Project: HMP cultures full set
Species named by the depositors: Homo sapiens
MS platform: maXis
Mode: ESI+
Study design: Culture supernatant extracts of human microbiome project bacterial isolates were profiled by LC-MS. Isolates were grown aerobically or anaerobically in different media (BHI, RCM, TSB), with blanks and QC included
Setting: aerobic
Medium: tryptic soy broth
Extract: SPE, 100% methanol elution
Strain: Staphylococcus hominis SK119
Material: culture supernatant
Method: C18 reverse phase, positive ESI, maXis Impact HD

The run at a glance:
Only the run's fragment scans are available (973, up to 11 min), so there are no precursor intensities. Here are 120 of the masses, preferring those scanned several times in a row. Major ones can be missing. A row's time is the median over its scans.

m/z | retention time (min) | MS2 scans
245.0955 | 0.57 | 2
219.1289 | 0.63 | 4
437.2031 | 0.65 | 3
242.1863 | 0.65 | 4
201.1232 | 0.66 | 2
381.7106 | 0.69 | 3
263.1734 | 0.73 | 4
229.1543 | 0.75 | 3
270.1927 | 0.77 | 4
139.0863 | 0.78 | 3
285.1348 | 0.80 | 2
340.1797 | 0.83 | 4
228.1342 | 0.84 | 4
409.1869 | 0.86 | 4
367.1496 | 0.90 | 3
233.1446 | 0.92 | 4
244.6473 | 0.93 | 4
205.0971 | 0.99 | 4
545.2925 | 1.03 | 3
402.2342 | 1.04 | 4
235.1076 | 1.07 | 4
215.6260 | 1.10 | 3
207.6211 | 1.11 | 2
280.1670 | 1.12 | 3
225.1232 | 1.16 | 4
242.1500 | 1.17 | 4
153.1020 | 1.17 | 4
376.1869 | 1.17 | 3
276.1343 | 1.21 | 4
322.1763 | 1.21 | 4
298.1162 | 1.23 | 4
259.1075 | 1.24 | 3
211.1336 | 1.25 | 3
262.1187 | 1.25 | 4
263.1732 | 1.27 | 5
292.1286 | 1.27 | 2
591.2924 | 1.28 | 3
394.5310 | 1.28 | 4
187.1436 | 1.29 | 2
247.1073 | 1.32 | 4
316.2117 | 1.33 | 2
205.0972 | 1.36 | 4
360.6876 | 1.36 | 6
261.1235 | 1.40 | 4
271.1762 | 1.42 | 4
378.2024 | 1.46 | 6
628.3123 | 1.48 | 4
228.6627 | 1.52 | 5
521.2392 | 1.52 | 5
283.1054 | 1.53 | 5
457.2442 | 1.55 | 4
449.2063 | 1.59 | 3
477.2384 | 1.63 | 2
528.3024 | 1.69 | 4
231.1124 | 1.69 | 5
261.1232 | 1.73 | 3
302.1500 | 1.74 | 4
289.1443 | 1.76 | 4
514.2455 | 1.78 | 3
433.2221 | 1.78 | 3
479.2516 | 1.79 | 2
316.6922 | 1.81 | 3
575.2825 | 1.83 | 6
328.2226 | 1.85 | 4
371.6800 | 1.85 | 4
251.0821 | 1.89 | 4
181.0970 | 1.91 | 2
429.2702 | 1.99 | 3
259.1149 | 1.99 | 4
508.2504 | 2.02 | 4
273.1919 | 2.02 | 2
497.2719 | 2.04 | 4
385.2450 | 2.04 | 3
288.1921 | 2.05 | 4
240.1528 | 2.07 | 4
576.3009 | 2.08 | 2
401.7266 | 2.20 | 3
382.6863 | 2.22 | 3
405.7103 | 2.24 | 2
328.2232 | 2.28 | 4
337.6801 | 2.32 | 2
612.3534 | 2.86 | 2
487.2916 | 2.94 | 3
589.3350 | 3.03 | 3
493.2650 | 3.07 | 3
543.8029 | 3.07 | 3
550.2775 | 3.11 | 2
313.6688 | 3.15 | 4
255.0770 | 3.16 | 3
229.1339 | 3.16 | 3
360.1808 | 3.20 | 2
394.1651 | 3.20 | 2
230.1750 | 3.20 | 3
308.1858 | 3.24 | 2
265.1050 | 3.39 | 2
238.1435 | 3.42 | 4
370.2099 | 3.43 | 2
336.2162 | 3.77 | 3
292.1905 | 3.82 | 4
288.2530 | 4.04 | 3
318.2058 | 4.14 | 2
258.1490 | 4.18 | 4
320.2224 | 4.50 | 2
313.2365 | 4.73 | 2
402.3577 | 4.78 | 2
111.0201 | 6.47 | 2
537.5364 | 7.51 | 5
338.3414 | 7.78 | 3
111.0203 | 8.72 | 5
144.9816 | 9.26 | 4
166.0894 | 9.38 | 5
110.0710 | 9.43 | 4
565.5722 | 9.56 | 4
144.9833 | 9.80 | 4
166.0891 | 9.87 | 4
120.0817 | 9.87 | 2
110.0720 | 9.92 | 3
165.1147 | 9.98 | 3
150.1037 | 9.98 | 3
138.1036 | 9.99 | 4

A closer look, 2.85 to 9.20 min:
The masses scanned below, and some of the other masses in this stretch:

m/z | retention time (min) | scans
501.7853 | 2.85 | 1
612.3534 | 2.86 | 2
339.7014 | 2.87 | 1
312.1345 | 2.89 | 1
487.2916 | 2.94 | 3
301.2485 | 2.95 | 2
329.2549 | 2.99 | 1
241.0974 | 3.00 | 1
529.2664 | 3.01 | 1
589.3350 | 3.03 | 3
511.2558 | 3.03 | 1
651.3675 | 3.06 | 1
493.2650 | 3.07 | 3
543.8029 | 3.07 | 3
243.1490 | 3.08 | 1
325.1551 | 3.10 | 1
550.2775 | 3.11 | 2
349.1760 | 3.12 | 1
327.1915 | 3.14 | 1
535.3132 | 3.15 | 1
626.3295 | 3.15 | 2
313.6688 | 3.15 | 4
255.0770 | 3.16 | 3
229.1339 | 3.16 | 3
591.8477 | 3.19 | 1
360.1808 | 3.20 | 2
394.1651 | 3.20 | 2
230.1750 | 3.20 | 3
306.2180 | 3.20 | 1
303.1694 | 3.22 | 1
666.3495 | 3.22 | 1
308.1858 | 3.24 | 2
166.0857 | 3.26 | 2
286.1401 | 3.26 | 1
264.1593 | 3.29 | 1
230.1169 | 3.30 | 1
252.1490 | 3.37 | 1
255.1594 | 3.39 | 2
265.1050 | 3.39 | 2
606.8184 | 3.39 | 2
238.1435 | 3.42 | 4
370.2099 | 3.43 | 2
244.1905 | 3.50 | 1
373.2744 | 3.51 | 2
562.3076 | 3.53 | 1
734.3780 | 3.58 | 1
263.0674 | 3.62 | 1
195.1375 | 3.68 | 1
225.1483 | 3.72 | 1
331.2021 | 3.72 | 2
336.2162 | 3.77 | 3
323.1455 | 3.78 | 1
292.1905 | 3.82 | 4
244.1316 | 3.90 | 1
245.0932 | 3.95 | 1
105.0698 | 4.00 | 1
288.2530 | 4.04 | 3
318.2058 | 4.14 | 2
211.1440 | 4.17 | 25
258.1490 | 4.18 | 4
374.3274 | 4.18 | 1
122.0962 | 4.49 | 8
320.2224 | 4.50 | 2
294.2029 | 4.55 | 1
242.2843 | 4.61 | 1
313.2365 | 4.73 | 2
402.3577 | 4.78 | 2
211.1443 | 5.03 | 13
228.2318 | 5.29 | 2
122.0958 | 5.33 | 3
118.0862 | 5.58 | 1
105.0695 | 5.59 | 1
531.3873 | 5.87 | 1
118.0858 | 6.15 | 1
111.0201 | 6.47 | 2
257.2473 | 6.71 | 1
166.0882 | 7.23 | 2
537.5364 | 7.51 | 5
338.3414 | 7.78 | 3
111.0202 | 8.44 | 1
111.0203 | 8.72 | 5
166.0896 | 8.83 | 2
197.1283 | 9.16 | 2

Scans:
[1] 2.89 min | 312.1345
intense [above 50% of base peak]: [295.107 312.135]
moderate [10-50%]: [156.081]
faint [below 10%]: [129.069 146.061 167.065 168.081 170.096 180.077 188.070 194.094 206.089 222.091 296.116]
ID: The ion is C17H18N3O3+.
Peak formulas, by exact mass:
129.069 C10H9+ (loss of C7H9N3O3)
156.081 C11H10N+ (loss of C6H8N2O3)
168.081 C12H10N+ (loss of C5H8N2O3)
170.096 C12H12N+ (loss of C5H6N2O3)
188.070 C11H10NO2+ (loss of C6H8N2O)
194.094 C11H14O3+•
222.091 C15H12NO+ (loss of C2H6N2O2)
295.107 C17H15N2O3+ (loss of NH3)
296.116 C17H16N2O3+•
312.135 precursor

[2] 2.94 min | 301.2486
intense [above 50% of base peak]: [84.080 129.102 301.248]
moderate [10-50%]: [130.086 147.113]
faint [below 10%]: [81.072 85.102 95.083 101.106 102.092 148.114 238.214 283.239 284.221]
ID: Tentatively Lys-C10:0, CCCCCCCCCC(=O)NC(CCCCN)C(=O)O (C16H32N2O3, [M+H]+).
Chance of each structure for C16H32N2O3 [M+H]+:
0.65 Lys-C10:0, CCCCCCCCCC(=O)NC(CCCCN)C(=O)O
0.35 other
Peak formulas, by exact mass:
84.080 C5H10N+
129.102 C6H13N2O+ (loss of C10H20O2)
130.086 C6H12NO2+ (loss of C10H21NO)
147.113 C6H15N2O2+ (loss of C10H18O)
238.214 C15H28NO+ (loss of CH5NO2)
283.239 C16H31N2O2+ (loss of H2O)
284.221 C16H30NO3+ (loss of NH3)
301.248 precursor

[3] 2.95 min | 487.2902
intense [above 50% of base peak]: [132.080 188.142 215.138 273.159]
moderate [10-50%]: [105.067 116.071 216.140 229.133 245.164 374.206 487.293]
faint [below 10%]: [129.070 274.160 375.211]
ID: Ion formula probably C26H39N4O5+.
Peak formulas, by exact mass:
116.071 C5H10NO2+
129.070 C10H9+
132.080 C9H10N+
188.142 C13H18N+
215.138 C10H19N2O3+
229.133 C14H17N2O+
245.164 C15H21N2O+
273.159 C16H21N2O2+
374.206 C20H28N3O4+ (loss of C6H11NO)
487.293 precursor

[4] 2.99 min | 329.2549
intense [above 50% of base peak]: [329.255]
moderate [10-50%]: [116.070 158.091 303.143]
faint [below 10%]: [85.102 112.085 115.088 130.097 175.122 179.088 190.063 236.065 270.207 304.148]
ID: C16H33N4O3+; most likely C16H32N4O3 as [M+H]+. No structure assigned.

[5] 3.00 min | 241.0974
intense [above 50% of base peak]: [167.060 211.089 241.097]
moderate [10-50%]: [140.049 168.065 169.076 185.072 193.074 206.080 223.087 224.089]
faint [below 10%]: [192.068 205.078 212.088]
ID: C14H13N2O2+; most likely C14H12N2O2 as [M+H]+. No structure assigned.
Chance of each structure for C14H12N2O2 [M+H]+:
0.19 3-hydroxy-1-(9H-pyrido[3,4-b]indol-1-yl)propan-1-one, O=C(CCO)c1nccc2c1[nH]c1ccccc12 (in silico)
0.81 other
Peak formulas, by exact mass:
140.049 C10H6N+ (loss of C4H7NO2)
167.060 C11H7N2+ (loss of C3H6O2)
169.076 C11H9N2+ (loss of C3H4O2)
192.068 C13H8N2+•
193.074 C13H9N2+ (loss of CH4O2)
223.087 C14H11N2O+ (loss of H2O)
241.097 precursor

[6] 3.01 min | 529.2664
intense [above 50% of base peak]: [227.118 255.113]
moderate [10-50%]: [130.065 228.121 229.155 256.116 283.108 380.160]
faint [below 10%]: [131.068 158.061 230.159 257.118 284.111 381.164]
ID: Ion formula probably C27H37N4O7+. Another ion of the same compound would help confirm this.
Peak formulas, by exact mass:
130.065 C9H8N+
227.118 C14H15N2O+
229.155 C11H21N2O3+
255.113 C15H15N2O2+
283.108 C16H15N2O3+

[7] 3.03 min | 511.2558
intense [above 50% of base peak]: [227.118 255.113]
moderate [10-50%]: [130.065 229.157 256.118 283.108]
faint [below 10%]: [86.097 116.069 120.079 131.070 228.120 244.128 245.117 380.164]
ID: C27H35N4O6+; most likely C27H34N4O6 as [M+H]+. No structure assigned.
Peak formulas, by exact mass:
130.065 C9H8N+
227.118 C14H15N2O+
229.157 C16H21O+
255.113 C15H15N2O2+
283.108 C16H15N2O3+

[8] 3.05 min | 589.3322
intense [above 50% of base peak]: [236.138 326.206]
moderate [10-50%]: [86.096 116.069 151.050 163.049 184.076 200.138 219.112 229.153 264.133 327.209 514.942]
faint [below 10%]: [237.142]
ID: C29H45N6O7+; most likely C29H44N6O7 as [M+H]+. No structure assigned.
Peak formulas, by exact mass:
86.096 C5H12N+
116.069 C5H10NO2+
151.050 C7H7N2O2+
163.049 C8H7N2O2+
184.076 C12H10NO+
200.138 C9H18N3O2+
219.112 C12H15N2O2+
229.153 C11H21N2O3+
236.138 C12H18N3O2+
264.133 C13H18N3O3+
326.206 C16H28N3O4+

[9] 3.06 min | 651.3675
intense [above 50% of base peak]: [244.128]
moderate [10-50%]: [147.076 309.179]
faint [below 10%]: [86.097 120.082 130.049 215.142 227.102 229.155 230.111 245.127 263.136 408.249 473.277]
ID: C31H51N6O9+; most likely C31H50N6O9 as [M+H]+. No structure assigned.
Peak formulas, by exact mass:
130.049 C5H8NO3+
147.076 C5H11N2O3+
244.128 C10H18N3O4+
245.127 C14H17N2O2+

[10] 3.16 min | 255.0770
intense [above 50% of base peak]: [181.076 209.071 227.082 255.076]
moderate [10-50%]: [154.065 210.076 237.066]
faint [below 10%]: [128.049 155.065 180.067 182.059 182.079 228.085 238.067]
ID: C14H11N2O3+; most likely C14H10N2O3 as [M+H]+. No structure assigned.
Chance of each structure for C14H10N2O3 [M+H]+:
0.15 9H-Pyrido(3,4-b)indole-3-carboxylic acid, 1-acetyl-, CC(=O)c1nc(C(=O)O)cc2c1[nH]c1ccccc12
0.10 O=C(O)c1cc2c([nH]c3ccccc32)c(C=CO)n1 (in silico)
0.75 other
Peak formulas, by exact mass:
128.049 C9H6N+ (loss of C5H5NO3)
154.065 C11H8N+ (loss of C3H3NO3)
181.076 C12H9N2+ (loss of C2H2O3)
182.059 C12H8NO+ (loss of C2H3NO2)
209.071 C13H9N2O+ (loss of CH2O2)
227.082 C13H11N2O2+ (loss of CO)
237.066 C14H9N2O2+ (loss of H2O)
255.076 precursor

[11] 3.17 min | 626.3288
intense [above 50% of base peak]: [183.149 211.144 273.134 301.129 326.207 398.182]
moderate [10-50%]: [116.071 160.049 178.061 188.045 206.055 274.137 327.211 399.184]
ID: C31H44N7O7+; most likely C31H43N7O7 as [M+H]+. No structure assigned. Likely class: Carboxylic acids and derivatives.
Peak formulas, by exact mass:
116.071 C5H10NO2+
160.049 C8H6N3O+
178.061 C8H8N3O2+
183.149 C10H19N2O+
188.045 C9H6N3O2+
206.055 C9H8N3O3+
211.144 C11H19N2O2+
398.182 C20H24N5O4+

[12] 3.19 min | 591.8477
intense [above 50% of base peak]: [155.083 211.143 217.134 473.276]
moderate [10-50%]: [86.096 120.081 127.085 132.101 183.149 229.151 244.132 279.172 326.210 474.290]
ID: Low-mass fragments fit 86.096 C5H12N+. No formula scored well. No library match.

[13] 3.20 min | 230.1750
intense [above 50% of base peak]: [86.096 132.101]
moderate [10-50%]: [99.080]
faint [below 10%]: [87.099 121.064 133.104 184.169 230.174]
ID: C12H24NO3+; most likely C12H23NO3 as [M+H]+. No structure assigned. Likely class: Carboxylic acids and derivatives.
Peak formulas, by exact mass:
86.096 C5H12N+ (loss of C7H12O3)
99.080 C6H11O+ (loss of C6H13NO2)
132.101 C6H14NO2+ (loss of C6H10O)
184.169 C11H22NO+ (loss of CH2O2)
230.174 precursor

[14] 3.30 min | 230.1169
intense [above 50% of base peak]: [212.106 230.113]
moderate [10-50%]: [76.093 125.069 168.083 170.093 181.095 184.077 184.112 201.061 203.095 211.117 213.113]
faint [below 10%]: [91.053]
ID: Precursor loses H2O to 212.106, CH2O2 to 184.112. Candidate ion formulas, none certain: C14H16NO2+, score 0.90. Top candidate: [M+H]+ of C14H15NO2. Assuming C14H16NO2+: fragments: 212.106 C14H14NO+, 184.112 C13H14N+, 91.053 C7H7+. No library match.

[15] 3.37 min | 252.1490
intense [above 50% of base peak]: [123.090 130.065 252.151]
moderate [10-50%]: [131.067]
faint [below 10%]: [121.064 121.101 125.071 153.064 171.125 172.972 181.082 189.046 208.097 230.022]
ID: Candidate ion formulas, none certain: C16H18N3+, score 0.53. Top candidate: [M+H]+ of C16H17N3. Assuming C16H18N3+: assigned ions: 130.065 C9H8N+, 123.090 C7H11N2+, 121.101 C9H13+. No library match.

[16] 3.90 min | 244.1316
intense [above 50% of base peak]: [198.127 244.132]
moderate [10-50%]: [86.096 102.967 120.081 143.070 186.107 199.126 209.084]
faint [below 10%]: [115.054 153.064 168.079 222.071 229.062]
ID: Ion formula probably C15H18NO2+. This scan alone may not settle the call.

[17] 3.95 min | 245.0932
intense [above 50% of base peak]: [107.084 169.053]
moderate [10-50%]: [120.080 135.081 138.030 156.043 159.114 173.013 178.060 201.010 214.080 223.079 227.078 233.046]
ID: Low-mass fragments fit 135.081 C9H11O+. No formula scored well. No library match.

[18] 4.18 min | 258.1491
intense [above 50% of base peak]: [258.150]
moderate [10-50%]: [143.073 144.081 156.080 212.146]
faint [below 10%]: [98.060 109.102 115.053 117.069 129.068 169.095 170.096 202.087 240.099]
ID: C16H20NO2+; most likely C16H19NO2 as [M+H]+. No structure assigned. This scan alone may not settle the call.
Peak formulas, by exact mass:
98.060 C5H8NO+ (loss of C11H12O)
115.053 C9H7+ (loss of C7H13NO2)
117.069 C9H9+ (loss of C7H11NO2)
143.073 C10H9N+•
144.081 C10H10N+ (loss of C6H10O2)
156.080 C11H10N+ (loss of C5H10O2)
170.096 C12H12N+ (loss of C4H8O2)
258.150 precursor

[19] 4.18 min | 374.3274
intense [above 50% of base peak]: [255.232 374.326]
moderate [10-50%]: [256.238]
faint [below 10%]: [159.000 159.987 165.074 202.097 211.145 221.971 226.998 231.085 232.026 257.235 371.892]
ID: Ion formula probably C21H44NO4+.
Peak formulas, by exact mass:
255.232 C16H31O2+ (loss of C5H13NO2)

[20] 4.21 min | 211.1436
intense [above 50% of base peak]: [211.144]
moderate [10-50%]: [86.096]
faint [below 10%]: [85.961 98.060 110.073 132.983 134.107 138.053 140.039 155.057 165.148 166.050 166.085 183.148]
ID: Ion formula probably C11H19N2O2+.

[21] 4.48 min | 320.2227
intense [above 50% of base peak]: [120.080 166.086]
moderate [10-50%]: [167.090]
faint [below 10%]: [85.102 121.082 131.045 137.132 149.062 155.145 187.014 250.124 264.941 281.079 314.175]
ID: [M+H]+ of C19H29NO3; probably Phe-C10:0, CCCCCCCCCC(=O)NC(Cc1ccccc1)C(=O)O or a near isomer. This scan alone may not settle the call.
Chance of each structure for C19H29NO3 [M+H]+:
0.35 Phe-C10:0, CCCCCCCCCC(=O)NC(Cc1ccccc1)C(=O)O
0.03 2-(3,7-dimethyloctanoylamino)-3-phenylpropanoic acid, CC(C)CCCC(C)CC(=O)NC(Cc1ccccc1)C(=O)O
0.62 other
Peak formulas, by exact mass:
166.086 C9H12NO2+ (loss of C10H18O)

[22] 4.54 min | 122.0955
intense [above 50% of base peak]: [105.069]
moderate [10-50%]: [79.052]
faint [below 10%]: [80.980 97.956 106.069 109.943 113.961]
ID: Ion formula probably C8H12N+. This scan alone may not settle the call.
Peak formulas, by exact mass:
105.069 C8H9+ (loss of NH3)

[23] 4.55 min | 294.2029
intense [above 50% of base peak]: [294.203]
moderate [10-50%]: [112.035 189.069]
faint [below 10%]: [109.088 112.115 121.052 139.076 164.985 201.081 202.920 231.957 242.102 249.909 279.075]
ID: The ion is C15H29NNaO3+. Another ion of the same compound would help confirm this.

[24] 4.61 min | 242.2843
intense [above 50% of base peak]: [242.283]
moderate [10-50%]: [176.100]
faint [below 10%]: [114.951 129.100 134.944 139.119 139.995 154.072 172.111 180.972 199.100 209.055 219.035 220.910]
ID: Ion formula probably C16H36N+.

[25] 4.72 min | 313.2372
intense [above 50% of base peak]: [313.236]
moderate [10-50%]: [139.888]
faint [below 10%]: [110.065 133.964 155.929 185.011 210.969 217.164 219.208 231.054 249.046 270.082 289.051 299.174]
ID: The ion is C18H33O4+. This scan alone may not settle the call.

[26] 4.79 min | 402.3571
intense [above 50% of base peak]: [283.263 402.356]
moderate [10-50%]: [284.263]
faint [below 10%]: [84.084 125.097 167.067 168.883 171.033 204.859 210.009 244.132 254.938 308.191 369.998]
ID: [M]+ of C23H48NO4; a weak lead is 2-hexadecanoyloxyethyl-bis(2-hydroxyethyl)-methylazanium, CCCCCCCCCCCCCCCC(=O)OCC[N+](C)(CCO)CCO or something close to it. This scan alone may not settle the call.
Peak formulas, by exact mass:
283.263 C18H35O2+ (loss of C5H13NO2)
402.356 precursor

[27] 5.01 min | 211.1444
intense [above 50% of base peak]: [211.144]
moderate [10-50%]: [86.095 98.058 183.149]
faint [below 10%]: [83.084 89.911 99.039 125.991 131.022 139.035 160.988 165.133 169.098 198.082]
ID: The ion is C11H19N2O2+.

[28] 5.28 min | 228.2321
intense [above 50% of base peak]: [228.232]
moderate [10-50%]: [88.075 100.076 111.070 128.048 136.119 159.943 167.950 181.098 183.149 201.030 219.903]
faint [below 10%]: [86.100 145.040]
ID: Ion formula probably C14H30NO+. This scan alone may not settle the call.

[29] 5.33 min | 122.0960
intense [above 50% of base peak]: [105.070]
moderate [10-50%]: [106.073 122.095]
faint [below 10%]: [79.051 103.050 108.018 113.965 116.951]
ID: The ion is C8H12N+. This scan alone may not settle the call.
Peak formulas, by exact mass:
105.070 C8H9+ (loss of NH3)
122.095 precursor

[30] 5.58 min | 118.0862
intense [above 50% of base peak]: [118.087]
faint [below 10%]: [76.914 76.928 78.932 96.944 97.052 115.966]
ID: Ion formula probably C5H12NO2+. This scan alone may not settle the call.

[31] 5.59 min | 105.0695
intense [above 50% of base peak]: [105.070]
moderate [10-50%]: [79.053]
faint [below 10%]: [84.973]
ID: C8H9+; most likely C8H10O as [M+H-H2O]+. No structure assigned. This scan alone may not settle the call.
Chance of each structure for C8H10O [M+H-H2O]+:
0.30 2-Phenylethanol, OCCc1ccccc1
0.05 1-Phenylethanol, CC(O)c1ccccc1
0.03 4-Methylbenzyl alcohol, Cc1ccc(CO)cc1
0.62 other
Peak formulas, by exact mass:
79.053 C6H7+ (loss of C2H2)
105.070 precursor

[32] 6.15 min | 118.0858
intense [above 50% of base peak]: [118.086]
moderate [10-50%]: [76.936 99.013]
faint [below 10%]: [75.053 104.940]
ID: Ion formula probably C5H12NO2+.

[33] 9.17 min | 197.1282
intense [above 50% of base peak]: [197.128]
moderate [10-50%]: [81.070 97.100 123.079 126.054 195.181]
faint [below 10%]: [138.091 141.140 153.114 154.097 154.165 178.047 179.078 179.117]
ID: Ion formula probably C10H17N2O2+.
Peak formulas, by exact mass:
81.070 C6H9+ (loss of C4H8N2O2)
97.100 C7H13+ (loss of C3H4N2O2)
123.079 C8H11O+ (loss of C2H6N2O)
126.054 C6H8NO2+ (loss of C4H9N)
138.091 C8H12NO+ (loss of C2H5NO)
179.117 C10H15N2O+ (loss of H2O)
197.128 precursor

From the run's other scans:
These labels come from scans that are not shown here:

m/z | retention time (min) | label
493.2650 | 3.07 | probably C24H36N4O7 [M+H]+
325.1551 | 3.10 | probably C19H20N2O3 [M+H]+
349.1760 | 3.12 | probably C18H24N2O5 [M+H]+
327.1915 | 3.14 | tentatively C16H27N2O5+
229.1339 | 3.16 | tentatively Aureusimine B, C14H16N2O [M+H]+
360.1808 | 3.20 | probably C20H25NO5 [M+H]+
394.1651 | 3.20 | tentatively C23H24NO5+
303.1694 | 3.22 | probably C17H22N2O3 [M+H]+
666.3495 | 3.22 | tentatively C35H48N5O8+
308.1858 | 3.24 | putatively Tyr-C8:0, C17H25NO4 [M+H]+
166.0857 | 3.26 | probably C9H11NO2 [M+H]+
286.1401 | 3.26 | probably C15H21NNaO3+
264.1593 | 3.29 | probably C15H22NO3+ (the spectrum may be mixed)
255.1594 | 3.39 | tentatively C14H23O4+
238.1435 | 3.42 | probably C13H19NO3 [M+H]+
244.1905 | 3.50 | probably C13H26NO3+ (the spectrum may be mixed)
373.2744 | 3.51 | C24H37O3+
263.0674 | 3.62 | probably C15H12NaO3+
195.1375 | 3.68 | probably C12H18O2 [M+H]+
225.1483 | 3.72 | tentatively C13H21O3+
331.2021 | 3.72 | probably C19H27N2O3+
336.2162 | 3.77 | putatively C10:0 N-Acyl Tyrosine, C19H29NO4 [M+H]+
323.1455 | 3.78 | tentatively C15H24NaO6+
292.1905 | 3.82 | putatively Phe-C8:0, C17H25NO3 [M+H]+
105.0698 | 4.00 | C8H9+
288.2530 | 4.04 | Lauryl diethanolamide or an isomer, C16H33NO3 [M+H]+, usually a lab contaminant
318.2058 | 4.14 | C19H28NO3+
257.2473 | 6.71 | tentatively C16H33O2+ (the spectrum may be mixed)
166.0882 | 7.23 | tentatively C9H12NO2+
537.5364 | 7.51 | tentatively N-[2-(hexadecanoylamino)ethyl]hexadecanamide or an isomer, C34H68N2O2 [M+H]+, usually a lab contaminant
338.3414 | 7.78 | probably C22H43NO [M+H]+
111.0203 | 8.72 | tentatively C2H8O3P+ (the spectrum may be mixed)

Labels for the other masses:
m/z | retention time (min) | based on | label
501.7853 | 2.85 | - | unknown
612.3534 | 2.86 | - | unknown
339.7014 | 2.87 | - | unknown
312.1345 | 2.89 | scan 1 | C17H18N3O3+
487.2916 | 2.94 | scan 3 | tentatively C26H39N4O5+
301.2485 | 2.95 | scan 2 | tentatively Lys-C10:0, C16H32N2O3 [M+H]+
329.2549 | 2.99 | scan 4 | probably C16H32N4O3 [M+H]+
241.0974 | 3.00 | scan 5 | probably C14H12N2O2 [M+H]+
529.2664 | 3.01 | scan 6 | tentatively C27H37N4O7+
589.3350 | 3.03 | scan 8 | probably C29H44N6O7 [M+H]+
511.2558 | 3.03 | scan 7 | probably C27H34N4O6 [M+H]+
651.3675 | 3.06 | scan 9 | probably C31H50N6O9 [M+H]+
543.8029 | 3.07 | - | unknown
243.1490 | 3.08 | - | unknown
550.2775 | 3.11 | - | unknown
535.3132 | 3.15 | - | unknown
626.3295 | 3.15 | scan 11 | probably C31H43N7O7 [M+H]+
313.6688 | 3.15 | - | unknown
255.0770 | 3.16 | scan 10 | probably C14H10N2O3 [M+H]+
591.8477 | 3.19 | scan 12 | unknown
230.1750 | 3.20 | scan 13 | probably C12H23NO3 [M+H]+
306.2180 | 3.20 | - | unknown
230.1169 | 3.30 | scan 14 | unknown
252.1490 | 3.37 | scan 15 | unknown
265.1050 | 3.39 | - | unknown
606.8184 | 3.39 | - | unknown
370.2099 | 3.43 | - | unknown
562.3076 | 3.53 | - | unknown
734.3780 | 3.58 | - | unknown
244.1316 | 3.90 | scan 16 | tentatively C15H18NO2+
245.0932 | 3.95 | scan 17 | unknown
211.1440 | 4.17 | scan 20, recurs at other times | tentatively C11H19N2O2+ (perhaps background, or a peak's tail)
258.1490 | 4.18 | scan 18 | probably C16H19NO2 [M+H]+
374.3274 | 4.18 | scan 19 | tentatively C21H44NO4+
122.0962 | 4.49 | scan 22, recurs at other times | tentatively C8H12N+ (perhaps background, or a peak's tail)
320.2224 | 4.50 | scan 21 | likely Phe-C10:0 or an isomer, C19H29NO3 [M+H]+
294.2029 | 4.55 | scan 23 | probably C15H29NNaO3+
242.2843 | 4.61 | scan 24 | tentatively C16H36N+
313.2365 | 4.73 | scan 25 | probably C18H33O4+
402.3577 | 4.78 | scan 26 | tentatively 2-hexadecanoyloxyethyl-bis(2-hydroxyethyl)-methylazanium or an isomer, C23H48NO4 [M]+, usually a lab contaminant
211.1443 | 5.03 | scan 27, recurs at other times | probably C11H19N2O2+ (perhaps background, or a peak's tail)
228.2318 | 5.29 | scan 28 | tentatively C14H30NO+
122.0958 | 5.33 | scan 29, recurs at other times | probably C8H12N+ (perhaps background, or a peak's tail)
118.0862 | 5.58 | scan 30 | tentatively C5H12NO2+
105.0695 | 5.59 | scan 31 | probably C8H10O [M+H-H2O]+
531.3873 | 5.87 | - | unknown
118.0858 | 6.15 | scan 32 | tentatively C5H12NO2+
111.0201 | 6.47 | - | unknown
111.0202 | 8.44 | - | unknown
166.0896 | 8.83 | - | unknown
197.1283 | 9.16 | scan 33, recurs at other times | tentatively C10H17N2O2+ (perhaps background, or a peak's tail)